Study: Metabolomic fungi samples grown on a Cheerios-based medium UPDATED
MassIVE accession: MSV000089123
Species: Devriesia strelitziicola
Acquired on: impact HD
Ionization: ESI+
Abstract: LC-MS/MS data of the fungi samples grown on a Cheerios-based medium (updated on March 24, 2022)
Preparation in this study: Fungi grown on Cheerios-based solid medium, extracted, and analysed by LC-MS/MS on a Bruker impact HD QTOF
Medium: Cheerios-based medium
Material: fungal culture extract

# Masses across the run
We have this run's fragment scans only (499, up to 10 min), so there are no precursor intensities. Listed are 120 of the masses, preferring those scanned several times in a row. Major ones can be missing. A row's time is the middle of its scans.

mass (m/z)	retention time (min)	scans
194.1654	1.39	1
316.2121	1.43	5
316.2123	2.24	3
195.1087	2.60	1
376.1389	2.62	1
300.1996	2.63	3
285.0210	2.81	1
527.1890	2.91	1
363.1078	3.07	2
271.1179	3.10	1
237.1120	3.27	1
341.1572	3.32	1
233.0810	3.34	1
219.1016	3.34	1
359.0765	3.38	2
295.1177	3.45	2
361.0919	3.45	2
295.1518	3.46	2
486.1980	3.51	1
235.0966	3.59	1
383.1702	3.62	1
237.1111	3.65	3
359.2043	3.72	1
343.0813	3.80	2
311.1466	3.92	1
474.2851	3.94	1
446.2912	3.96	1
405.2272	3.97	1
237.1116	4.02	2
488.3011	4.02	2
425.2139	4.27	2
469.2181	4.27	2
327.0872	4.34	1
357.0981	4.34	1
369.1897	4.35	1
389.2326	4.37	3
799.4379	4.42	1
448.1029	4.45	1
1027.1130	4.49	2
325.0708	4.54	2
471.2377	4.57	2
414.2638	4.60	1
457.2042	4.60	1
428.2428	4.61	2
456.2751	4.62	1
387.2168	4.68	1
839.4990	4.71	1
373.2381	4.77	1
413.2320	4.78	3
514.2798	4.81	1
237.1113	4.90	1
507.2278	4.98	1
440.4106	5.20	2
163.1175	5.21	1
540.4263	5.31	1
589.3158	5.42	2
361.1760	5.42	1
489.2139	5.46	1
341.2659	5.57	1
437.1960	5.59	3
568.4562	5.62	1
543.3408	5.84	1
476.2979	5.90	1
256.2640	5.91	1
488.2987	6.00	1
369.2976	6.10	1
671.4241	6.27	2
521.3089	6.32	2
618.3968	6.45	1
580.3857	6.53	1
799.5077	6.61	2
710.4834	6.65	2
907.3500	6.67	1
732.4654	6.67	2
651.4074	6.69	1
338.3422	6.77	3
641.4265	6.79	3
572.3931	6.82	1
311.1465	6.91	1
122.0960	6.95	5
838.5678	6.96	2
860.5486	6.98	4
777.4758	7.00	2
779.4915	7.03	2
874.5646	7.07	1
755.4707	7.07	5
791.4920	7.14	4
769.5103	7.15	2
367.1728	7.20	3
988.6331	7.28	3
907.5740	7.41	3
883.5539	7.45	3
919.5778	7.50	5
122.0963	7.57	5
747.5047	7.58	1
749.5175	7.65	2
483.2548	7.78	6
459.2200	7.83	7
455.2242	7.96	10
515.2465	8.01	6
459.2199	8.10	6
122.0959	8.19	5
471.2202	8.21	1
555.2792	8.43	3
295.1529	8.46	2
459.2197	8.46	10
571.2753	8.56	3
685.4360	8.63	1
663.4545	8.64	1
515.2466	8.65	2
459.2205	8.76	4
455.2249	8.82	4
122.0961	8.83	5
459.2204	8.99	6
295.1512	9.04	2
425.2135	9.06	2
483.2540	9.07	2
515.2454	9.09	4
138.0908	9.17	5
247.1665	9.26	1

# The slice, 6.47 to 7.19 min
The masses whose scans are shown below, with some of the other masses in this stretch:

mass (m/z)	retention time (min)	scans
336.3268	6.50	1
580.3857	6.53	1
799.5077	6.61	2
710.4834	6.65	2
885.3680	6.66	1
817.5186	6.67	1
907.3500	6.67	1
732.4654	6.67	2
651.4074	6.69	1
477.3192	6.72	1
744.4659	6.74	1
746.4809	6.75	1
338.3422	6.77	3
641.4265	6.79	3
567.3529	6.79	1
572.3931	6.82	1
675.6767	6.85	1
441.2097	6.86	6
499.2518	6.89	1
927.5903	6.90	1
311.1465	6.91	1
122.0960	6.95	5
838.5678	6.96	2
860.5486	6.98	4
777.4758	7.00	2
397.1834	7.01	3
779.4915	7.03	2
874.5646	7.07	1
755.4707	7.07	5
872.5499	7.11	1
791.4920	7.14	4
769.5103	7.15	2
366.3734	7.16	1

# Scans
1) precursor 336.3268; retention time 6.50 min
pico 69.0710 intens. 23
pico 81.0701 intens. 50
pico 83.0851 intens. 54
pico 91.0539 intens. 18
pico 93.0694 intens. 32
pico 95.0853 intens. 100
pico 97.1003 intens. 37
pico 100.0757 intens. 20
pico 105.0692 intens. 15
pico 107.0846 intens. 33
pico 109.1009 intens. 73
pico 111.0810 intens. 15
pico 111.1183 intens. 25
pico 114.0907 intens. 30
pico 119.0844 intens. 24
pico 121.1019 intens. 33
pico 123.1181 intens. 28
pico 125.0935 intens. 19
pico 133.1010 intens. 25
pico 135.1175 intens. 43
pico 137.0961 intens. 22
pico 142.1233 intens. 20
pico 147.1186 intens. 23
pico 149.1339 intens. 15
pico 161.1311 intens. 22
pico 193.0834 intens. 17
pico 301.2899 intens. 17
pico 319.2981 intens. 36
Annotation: Likely formula C22H41NO ([M+H]+, ion C22H42NO+).
Peak formulas, by exact mass: 301.2899 C22H37+ (loss of H2O + NH3); 142.1233 C8H16NO+; 137.0961 C9H13O+; 135.1175 C10H15+; 133.1010 C10H13+; 121.1019 C9H13+; 114.0907 C6H12NO+; 111.0810 C7H11O+; 109.1009 C8H13+; 107.0846 C8H11+; 105.0692 C8H9+; 100.0757 C5H10NO+; 97.1003 C7H13+; 95.0853 C7H11+; 93.0694 C7H9+; 91.0539 C7H7+; 83.0851 C6H11+; 81.0701 C6H9+

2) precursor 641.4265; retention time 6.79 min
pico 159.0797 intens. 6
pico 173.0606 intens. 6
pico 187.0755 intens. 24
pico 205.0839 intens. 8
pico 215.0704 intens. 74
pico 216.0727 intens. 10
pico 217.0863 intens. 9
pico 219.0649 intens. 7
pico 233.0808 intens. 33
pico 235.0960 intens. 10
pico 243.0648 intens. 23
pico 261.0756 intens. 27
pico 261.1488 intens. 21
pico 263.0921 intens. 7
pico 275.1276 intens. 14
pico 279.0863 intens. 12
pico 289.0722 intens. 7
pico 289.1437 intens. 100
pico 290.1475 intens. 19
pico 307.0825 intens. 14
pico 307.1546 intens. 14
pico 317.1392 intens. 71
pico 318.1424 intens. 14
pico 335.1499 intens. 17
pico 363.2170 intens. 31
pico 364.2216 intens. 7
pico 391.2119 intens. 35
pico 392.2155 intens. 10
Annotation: Likely formula C35H60O10 ([M+H]+, ion C35H61O10+). Another ion of the same compound would help confirm this.
Peak formulas, by exact mass: 363.2170 C21H31O5+; 335.1499 C18H23O6+; 317.1392 C18H21O5+; 307.1546 C17H23O5+; 289.1437 C17H21O4+; 279.0863 C14H15O6+; 275.1276 C16H19O4+; 263.0921 C14H15O5+; 261.1488 C16H21O3+; 261.0756 C14H13O5+; 243.0648 C14H11O4+; 235.0960 C13H15O4+; 233.0808 C13H13O4+; 219.0649 C12H11O4+; 217.0863 C13H13O3+; 215.0704 C13H11O3+; 187.0755 C12H11O2+; 173.0606 C11H9O2+; 159.0797 C11H11O+

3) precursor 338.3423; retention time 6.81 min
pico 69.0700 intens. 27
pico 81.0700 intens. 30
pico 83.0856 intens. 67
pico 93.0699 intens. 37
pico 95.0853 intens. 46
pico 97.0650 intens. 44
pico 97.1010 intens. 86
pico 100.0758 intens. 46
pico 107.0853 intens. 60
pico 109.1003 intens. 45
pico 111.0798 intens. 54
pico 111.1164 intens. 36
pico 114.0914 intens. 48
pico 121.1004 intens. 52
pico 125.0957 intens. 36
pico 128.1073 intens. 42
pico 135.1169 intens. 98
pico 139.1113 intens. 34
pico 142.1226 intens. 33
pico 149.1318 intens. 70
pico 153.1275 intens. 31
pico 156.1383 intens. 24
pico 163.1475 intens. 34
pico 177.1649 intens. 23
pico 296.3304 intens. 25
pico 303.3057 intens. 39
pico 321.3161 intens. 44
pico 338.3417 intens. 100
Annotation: Likely formula C22H43NO ([M+H]+, ion C22H44NO+). Class: Fatty Acyls.
Peak formulas, by exact mass: 338.3417 C22H44NO+ (precursor); 321.3161 C22H41O+ (loss of NH3); 296.3304 C20H42N+ (loss of C2H2O); 163.1475 C12H19+; 156.1383 C9H18NO+; 153.1275 C10H17O+; 149.1318 C11H17+; 142.1226 C8H16NO+; 139.1113 C9H15O+; 135.1169 C10H15+; 128.1073 C7H14NO+; 125.0957 C8H13O+; 121.1004 C9H13+; 114.0914 C6H12NO+; 111.1164 C8H15+; 111.0798 C7H11O+; 109.1003 C8H13+; 107.0853 C8H11+; 100.0758 C5H10NO+; 97.1010 C7H13+; 97.0650 C6H9O+; 95.0853 C7H11+; 93.0699 C7H9+; 83.0856 C6H11+; 81.0700 C6H9+; 69.0700 C5H9+

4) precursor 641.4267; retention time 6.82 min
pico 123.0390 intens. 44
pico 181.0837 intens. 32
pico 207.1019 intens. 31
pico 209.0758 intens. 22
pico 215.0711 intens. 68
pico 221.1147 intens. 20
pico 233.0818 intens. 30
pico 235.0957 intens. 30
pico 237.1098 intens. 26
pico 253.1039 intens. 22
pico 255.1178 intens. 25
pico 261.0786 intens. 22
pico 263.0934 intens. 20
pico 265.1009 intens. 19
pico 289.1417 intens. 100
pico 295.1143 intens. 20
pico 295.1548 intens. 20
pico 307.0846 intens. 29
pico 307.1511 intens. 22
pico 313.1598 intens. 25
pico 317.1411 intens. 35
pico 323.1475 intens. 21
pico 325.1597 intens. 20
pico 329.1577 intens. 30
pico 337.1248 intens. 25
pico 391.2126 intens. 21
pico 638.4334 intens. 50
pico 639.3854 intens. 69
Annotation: Best ion formula, uncertain: C35H61O10+. Another ion of the same compound would help confirm this.

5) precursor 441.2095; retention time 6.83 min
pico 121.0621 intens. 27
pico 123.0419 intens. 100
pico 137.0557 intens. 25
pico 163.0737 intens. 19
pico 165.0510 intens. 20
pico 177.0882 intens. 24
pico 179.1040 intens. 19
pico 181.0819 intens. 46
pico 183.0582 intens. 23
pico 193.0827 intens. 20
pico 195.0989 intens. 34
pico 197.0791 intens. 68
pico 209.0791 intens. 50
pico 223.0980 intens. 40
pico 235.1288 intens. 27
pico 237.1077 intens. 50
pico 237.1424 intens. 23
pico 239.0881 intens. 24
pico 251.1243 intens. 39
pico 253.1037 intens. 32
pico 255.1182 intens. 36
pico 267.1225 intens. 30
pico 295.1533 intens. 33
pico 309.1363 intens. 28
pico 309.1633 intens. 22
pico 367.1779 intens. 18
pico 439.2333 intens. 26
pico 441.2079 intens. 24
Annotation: Likely formula C20H34O9 ([M+Na]+, ion C20H34NaO9+). A better scan would help confirm this.
Peak formulas, by exact mass: 441.2079 C20H34NaO9+ (precursor); 295.1533 C16H23O5+; 267.1225 C14H19O5+; 253.1037 C11H18NaO5+; 251.1243 C12H20NaO4+; 239.0881 C10H16NaO5+; 197.0791 C8H14NaO4+; 195.0989 C9H16NaO3+; 193.0827 C9H14NaO3+; 179.1040 C9H16NaO2+; 177.0882 C9H14NaO2+; 163.0737 C8H12NaO2+; 121.0621 C6H10NaO+

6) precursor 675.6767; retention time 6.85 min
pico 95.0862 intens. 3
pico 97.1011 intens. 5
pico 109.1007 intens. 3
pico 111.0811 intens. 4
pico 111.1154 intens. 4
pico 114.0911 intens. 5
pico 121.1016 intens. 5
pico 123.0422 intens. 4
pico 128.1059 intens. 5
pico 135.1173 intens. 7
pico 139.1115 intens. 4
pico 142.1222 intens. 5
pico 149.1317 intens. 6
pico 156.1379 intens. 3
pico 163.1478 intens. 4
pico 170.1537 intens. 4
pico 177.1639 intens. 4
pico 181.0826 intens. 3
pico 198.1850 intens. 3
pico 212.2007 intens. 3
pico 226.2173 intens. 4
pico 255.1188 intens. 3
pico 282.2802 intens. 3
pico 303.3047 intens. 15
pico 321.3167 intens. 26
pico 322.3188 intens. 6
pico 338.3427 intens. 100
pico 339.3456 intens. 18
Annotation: Comes out with scan 3, and the two masses fit one molecule, C22H43NO, as [M+H]+ there and [2M+H]+ here. The ion is then C44H87N2O2+.
Peak formulas, by exact mass: 338.3427 C22H44NO+; 303.3047 C22H39+; 177.1639 C13H21+; 170.1537 C10H20NO+; 163.1478 C12H19+; 149.1317 C11H17+; 142.1222 C8H16NO+; 135.1173 C10H15+; 121.1016 C9H13+; 114.0911 C6H12NO+; 97.1011 C7H13+

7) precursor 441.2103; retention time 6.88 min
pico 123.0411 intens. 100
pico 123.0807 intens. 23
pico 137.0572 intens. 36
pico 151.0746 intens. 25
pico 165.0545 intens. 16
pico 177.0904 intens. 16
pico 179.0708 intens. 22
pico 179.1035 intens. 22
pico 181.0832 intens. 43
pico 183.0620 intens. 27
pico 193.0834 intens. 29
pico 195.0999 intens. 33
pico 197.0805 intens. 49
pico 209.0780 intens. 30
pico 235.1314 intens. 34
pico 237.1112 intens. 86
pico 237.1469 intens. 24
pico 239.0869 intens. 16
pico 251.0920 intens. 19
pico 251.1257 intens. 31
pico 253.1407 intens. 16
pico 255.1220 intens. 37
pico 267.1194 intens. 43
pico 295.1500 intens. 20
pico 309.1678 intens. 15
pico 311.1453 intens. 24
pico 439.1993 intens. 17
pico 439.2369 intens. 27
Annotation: Likely formula C20H34O9 ([M+Na]+, ion C20H34NaO9+). A better scan would help confirm this.
Peak formulas, by exact mass: 311.1453 C14H24NaO6+; 309.1678 C15H26NaO5+; 267.1194 C12H20NaO5+; 255.1220 C13H19O5+; 253.1407 C12H22NaO4+; 251.1257 C12H20NaO4+; 237.1469 C12H22NaO3+; 197.0805 C10H13O4+; 195.0999 C9H16NaO3+; 193.0834 C9H14NaO3+; 183.0620 C7H12NaO4+; 179.1035 C9H16NaO2+; 179.0708 C10H11O3+; 177.0904 C11H13O2+; 165.0545 C9H9O3+; 151.0746 C9H11O2+; 123.0807 C8H11O+

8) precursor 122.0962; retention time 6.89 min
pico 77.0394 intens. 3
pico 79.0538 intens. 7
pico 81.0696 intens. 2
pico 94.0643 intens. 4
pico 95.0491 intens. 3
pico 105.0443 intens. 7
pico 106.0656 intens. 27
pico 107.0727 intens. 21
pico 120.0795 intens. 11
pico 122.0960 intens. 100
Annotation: Likely formula C8H11N ([M+H]+, ion C8H12N+).
Possible structures for C8H11N [M+H]+ (probability): 0.21 2,4,6-Trimethylpyridine, Cc1cc(C)nc(C)c1; 0.04 3,5-Xylidine, Cc1cc(C)cc(N)c1; 0.03 2,3-Xylidine, Cc1cccc(N)c1C; 0.03 2,4-Dimethylaniline, Cc1ccc(N)c(C)c1; 0.69 none of these
Peak formulas, by exact mass: 122.0960 C8H12N+ (precursor); 107.0727 C7H9N+•; 106.0656 C7H8N+ (loss of CH4); 94.0643 C6H8N+ (loss of C2H4); 81.0696 C6H9+ (loss of C2H3N); 79.0538 C6H7+ (loss of C2H5N); 77.0394 C6H5+ (loss of C2H7N)

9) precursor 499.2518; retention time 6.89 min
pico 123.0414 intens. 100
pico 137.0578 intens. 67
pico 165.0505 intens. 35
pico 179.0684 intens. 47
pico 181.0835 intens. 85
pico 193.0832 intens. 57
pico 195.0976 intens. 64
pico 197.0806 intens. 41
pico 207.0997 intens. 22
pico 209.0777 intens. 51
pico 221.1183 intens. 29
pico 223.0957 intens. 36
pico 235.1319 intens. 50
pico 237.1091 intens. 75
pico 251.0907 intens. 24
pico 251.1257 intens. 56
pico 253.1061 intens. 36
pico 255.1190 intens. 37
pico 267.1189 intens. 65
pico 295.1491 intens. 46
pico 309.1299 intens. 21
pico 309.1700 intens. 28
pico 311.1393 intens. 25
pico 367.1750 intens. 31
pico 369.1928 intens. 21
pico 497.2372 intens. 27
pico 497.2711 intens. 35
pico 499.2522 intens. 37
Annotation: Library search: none. Formula: undetermined.

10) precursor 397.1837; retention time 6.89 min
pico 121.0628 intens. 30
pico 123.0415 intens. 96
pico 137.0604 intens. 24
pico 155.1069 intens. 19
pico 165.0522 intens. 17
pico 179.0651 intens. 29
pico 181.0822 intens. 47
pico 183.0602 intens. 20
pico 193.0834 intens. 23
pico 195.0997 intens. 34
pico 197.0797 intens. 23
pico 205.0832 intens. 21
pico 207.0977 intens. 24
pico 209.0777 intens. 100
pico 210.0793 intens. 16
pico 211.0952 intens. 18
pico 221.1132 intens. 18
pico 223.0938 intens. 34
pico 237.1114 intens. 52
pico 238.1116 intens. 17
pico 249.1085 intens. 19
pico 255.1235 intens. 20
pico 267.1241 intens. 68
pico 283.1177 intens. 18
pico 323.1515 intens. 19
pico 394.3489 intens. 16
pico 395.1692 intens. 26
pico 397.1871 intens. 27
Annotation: Likely formula C18H30O8 ([M+Na]+, ion C18H30NaO8+). A better scan would help confirm this.
Peak formulas, by exact mass: 397.1871 C18H30NaO8+ (precursor); 283.1177 C14H19O6+; 255.1235 C13H19O5+; 223.0938 C10H16NaO4+; 205.0832 C10H14NaO3+; 195.0997 C9H16NaO3+; 193.0834 C9H14NaO3+; 165.0522 C7H10NaO3+; 155.1069 C9H15O2+; 121.0628 C6H10NaO+

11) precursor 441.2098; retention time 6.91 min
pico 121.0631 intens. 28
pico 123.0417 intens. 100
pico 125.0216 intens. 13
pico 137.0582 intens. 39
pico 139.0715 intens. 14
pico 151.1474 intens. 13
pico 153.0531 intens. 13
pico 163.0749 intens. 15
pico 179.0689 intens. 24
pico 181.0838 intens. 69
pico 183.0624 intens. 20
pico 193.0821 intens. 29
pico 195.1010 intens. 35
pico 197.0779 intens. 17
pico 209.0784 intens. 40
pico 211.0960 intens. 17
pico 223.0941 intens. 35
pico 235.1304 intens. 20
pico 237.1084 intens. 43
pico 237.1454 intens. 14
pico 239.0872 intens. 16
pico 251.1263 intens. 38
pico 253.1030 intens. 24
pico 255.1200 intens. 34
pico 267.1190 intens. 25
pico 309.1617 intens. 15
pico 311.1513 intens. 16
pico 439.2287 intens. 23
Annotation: Likely formula C20H34O9 ([M+Na]+, ion C20H34NaO9+). A better scan would help confirm this.
Peak formulas, by exact mass: 255.1200 C11H20NaO5+; 237.1454 C12H22NaO3+; 235.1304 C12H20NaO3+; 223.0941 C10H16NaO4+; 211.0960 C11H15O4+; 197.0779 C8H14NaO4+; 195.1010 C11H15O3+; 183.0624 C7H12NaO4+; 163.0749 C10H11O2+; 153.0531 C6H10NaO3+; 151.1474 C11H19+; 125.0216 C4H6NaO3+; 121.0631 C6H10NaO+

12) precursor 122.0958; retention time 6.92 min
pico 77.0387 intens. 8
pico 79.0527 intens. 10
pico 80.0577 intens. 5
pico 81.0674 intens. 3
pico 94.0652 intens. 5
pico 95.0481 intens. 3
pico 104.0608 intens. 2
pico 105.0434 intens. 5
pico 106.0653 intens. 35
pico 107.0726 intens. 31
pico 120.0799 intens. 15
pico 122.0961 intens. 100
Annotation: Likely formula C8H11N ([M+H]+, ion C8H12N+).
Possible structures for C8H11N [M+H]+ (probability): 0.21 2,4,6-Trimethylpyridine, Cc1cc(C)nc(C)c1; 0.04 3,5-Xylidine, Cc1cc(C)cc(N)c1; 0.03 2,3-Xylidine, Cc1cccc(N)c1C; 0.03 2,4-Dimethylaniline, Cc1ccc(N)c(C)c1; 0.69 none of these
Peak formulas, by exact mass: 122.0961 C8H12N+ (precursor); 107.0726 C7H9N+•; 106.0653 C7H8N+ (loss of CH4); 94.0652 C6H8N+ (loss of C2H4); 77.0387 C6H5+ (loss of C2H7N)

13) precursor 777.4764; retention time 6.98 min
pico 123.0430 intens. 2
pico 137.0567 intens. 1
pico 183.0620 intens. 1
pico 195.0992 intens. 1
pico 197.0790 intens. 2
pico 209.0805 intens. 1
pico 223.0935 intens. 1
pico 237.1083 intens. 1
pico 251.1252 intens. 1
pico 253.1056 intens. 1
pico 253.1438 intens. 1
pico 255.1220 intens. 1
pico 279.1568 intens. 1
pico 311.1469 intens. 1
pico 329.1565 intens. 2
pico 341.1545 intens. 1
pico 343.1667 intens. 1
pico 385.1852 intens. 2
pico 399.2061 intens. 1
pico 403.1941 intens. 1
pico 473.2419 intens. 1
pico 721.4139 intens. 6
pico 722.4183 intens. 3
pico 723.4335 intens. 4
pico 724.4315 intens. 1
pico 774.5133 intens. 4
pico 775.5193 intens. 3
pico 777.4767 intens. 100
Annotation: Best ion formula, uncertain: C41H70NaO12+.
Peak formulas, by exact mass: 777.4767 C41H70NaO12+ (precursor); 721.4139 C37H62NaO12+ (loss of C4H8); 403.1941 C17H32NaO9+; 385.1852 C19H29O8+; 341.1545 C24H21O2+; 329.1565 C14H26NaO7+; 311.1469 C14H24NaO6+; 279.1568 C14H24NaO4+; 255.1220 C13H19O5+; 253.1438 C14H21O4+; 251.1252 C12H20NaO4+; 223.0935 C10H16NaO4+; 197.0790 C8H14NaO4+; 195.0992 C9H16NaO3+; 183.0620 C7H12NaO4+

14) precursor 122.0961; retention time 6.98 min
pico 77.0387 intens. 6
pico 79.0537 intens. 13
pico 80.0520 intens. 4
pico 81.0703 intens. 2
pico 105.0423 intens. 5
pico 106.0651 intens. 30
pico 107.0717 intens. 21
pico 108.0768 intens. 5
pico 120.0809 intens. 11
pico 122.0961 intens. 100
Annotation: Likely formula C8H11N ([M+H]+, ion C8H12N+).
Possible structures for C8H11N [M+H]+ (probability): 0.21 2,4,6-Trimethylpyridine, Cc1cc(C)nc(C)c1; 0.04 3,5-Xylidine, Cc1cc(C)cc(N)c1; 0.03 2,3-Xylidine, Cc1cccc(N)c1C; 0.03 2,4-Dimethylaniline, Cc1ccc(N)c(C)c1; 0.69 none of these
Peak formulas, by exact mass: 122.0961 C8H12N+ (precursor); 106.0651 C7H8N+ (loss of CH4); 81.0703 C6H9+ (loss of C2H3N); 79.0537 C6H7+ (loss of C2H5N); 77.0387 C6H5+ (loss of C2H7N)

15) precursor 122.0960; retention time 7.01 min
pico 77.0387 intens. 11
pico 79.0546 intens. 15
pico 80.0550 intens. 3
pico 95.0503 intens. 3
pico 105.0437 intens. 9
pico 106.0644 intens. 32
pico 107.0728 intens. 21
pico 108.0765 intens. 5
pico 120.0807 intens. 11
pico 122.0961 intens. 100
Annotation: Likely formula C8H11N ([M+H]+, ion C8H12N+).
Possible structures for C8H11N [M+H]+ (probability): 0.21 2,4,6-Trimethylpyridine, Cc1cc(C)nc(C)c1; 0.04 3,5-Xylidine, Cc1cc(C)cc(N)c1; 0.03 2,3-Xylidine, Cc1cccc(N)c1C; 0.03 2,4-Dimethylaniline, Cc1ccc(N)c(C)c1; 0.69 none of these
Peak formulas, by exact mass: 122.0961 C8H12N+ (precursor); 107.0728 C7H9N+•; 106.0644 C7H8N+ (loss of CH4); 79.0546 C6H7+ (loss of C2H5N); 77.0387 C6H5+ (loss of C2H7N)

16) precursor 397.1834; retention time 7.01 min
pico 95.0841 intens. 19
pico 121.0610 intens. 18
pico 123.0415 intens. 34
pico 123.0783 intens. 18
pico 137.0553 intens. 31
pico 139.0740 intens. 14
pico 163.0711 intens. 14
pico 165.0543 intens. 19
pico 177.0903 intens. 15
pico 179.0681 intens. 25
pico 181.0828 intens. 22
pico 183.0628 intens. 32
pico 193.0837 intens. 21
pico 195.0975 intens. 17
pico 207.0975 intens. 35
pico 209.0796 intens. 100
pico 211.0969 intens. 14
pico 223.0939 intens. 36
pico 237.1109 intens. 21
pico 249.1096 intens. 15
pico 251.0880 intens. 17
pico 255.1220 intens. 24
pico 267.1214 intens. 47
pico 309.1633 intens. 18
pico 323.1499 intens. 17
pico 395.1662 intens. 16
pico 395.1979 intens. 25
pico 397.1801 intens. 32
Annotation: Composition C18H30NaO8+; not identified further. A better scan would help confirm this.

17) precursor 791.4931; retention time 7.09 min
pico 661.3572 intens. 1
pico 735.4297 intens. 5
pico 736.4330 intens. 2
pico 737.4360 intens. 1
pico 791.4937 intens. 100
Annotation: Best ion formula, uncertain: C42H72NaO12+. A better scan would help confirm this.
Peak formulas, by exact mass: 791.4937 C42H72NaO12+ (precursor); 735.4297 C38H64NaO12+ (loss of C4H8); 661.3572 C34H54NaO11+

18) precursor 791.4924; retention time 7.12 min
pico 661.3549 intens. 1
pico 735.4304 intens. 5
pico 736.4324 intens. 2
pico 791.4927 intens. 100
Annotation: Best ion formula, uncertain: C42H72NaO12+. A better scan would help confirm this.
Peak formulas, by exact mass: 791.4927 C42H72NaO12+ (precursor); 735.4304 C38H64NaO12+ (loss of C4H8); 661.3549 C34H54NaO11+

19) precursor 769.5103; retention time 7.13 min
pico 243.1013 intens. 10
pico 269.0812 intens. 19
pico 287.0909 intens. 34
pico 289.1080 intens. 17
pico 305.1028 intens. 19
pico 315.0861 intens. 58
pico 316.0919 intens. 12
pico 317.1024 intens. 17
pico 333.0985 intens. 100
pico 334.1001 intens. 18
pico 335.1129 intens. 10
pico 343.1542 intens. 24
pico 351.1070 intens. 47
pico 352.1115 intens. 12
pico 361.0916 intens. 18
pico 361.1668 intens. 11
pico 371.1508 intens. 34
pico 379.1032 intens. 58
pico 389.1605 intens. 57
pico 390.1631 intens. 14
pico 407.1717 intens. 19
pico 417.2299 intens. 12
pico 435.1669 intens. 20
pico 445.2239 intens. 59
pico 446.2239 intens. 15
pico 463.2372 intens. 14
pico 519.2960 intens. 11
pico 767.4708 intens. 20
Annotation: Best ion formula, uncertain: C42H73O12+. Another ion of the same compound would help confirm this.

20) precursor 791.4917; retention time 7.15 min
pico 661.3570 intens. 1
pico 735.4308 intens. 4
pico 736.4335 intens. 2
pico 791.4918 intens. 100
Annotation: Best ion formula, uncertain: C42H72NaO12+. A better scan would help confirm this.
Peak formulas, by exact mass: 791.4918 C42H72NaO12+ (precursor); 735.4308 C38H64NaO12+ (loss of C4H8); 661.3570 C34H54NaO11+

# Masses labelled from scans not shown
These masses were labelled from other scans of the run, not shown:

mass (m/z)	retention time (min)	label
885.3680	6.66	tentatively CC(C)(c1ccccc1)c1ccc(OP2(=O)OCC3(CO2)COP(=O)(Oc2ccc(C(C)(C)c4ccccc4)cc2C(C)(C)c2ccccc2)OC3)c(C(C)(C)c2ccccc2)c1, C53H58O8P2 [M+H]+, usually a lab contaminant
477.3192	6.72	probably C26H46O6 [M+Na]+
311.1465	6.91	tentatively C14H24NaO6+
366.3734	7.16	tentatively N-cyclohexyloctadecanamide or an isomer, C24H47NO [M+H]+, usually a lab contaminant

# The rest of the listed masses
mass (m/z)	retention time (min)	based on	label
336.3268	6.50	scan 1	probably C22H41NO [M+H]+
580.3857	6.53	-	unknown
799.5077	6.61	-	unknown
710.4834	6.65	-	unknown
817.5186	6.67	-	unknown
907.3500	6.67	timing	probably [M+Na]+ of the molecule that gives 885.3680 (C53H58O8P2), usually a lab contaminant
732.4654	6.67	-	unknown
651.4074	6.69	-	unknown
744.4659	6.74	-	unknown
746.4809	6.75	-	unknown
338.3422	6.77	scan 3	probably C22H43NO [M+H]+
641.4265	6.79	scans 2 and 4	probably C35H60O10 [M+H]+
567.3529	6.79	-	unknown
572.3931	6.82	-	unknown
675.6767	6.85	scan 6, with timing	probably [2M+H]+ of the molecule that gives 338.3422 (C22H43NO)
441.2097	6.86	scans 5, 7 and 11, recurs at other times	probably C20H34O9 [M+Na]+ (perhaps background, or a peak's tail)
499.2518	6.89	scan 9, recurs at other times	unknown (perhaps background, or a peak's tail)
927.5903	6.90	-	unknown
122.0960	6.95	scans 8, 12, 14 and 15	probably C8H11N [M+H]+
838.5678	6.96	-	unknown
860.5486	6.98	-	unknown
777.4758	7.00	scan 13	tentatively C41H70NaO12+
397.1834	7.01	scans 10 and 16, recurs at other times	probably C18H30O8 [M+Na]+ (perhaps background, or a peak's tail)
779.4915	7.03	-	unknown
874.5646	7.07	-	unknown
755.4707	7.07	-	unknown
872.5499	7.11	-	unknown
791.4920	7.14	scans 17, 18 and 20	tentatively C42H72NaO12+
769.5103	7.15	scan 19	tentatively C42H73O12+

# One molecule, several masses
- At 6.66 min, 2 masses probably come from one molecule, tentatively CC(C)(c1ccccc1)c1ccc(OP2(=O)OCC3(CO2)COP(=O)(Oc2ccc(C(C)(C)c4ccccc4)cc2C(C)(C)c2ccccc2)OC3)c(C(C)(C)c2ccccc2)c1 (C53H58O8P2), usually a lab contaminant: 885.3680 [M+H]+ and 907.3500 [M+Na]+.
- At 6.77 min, 2 masses probably come from one molecule, C22H43NO: 338.3422 [M+H]+ and 675.6767 [2M+H]+.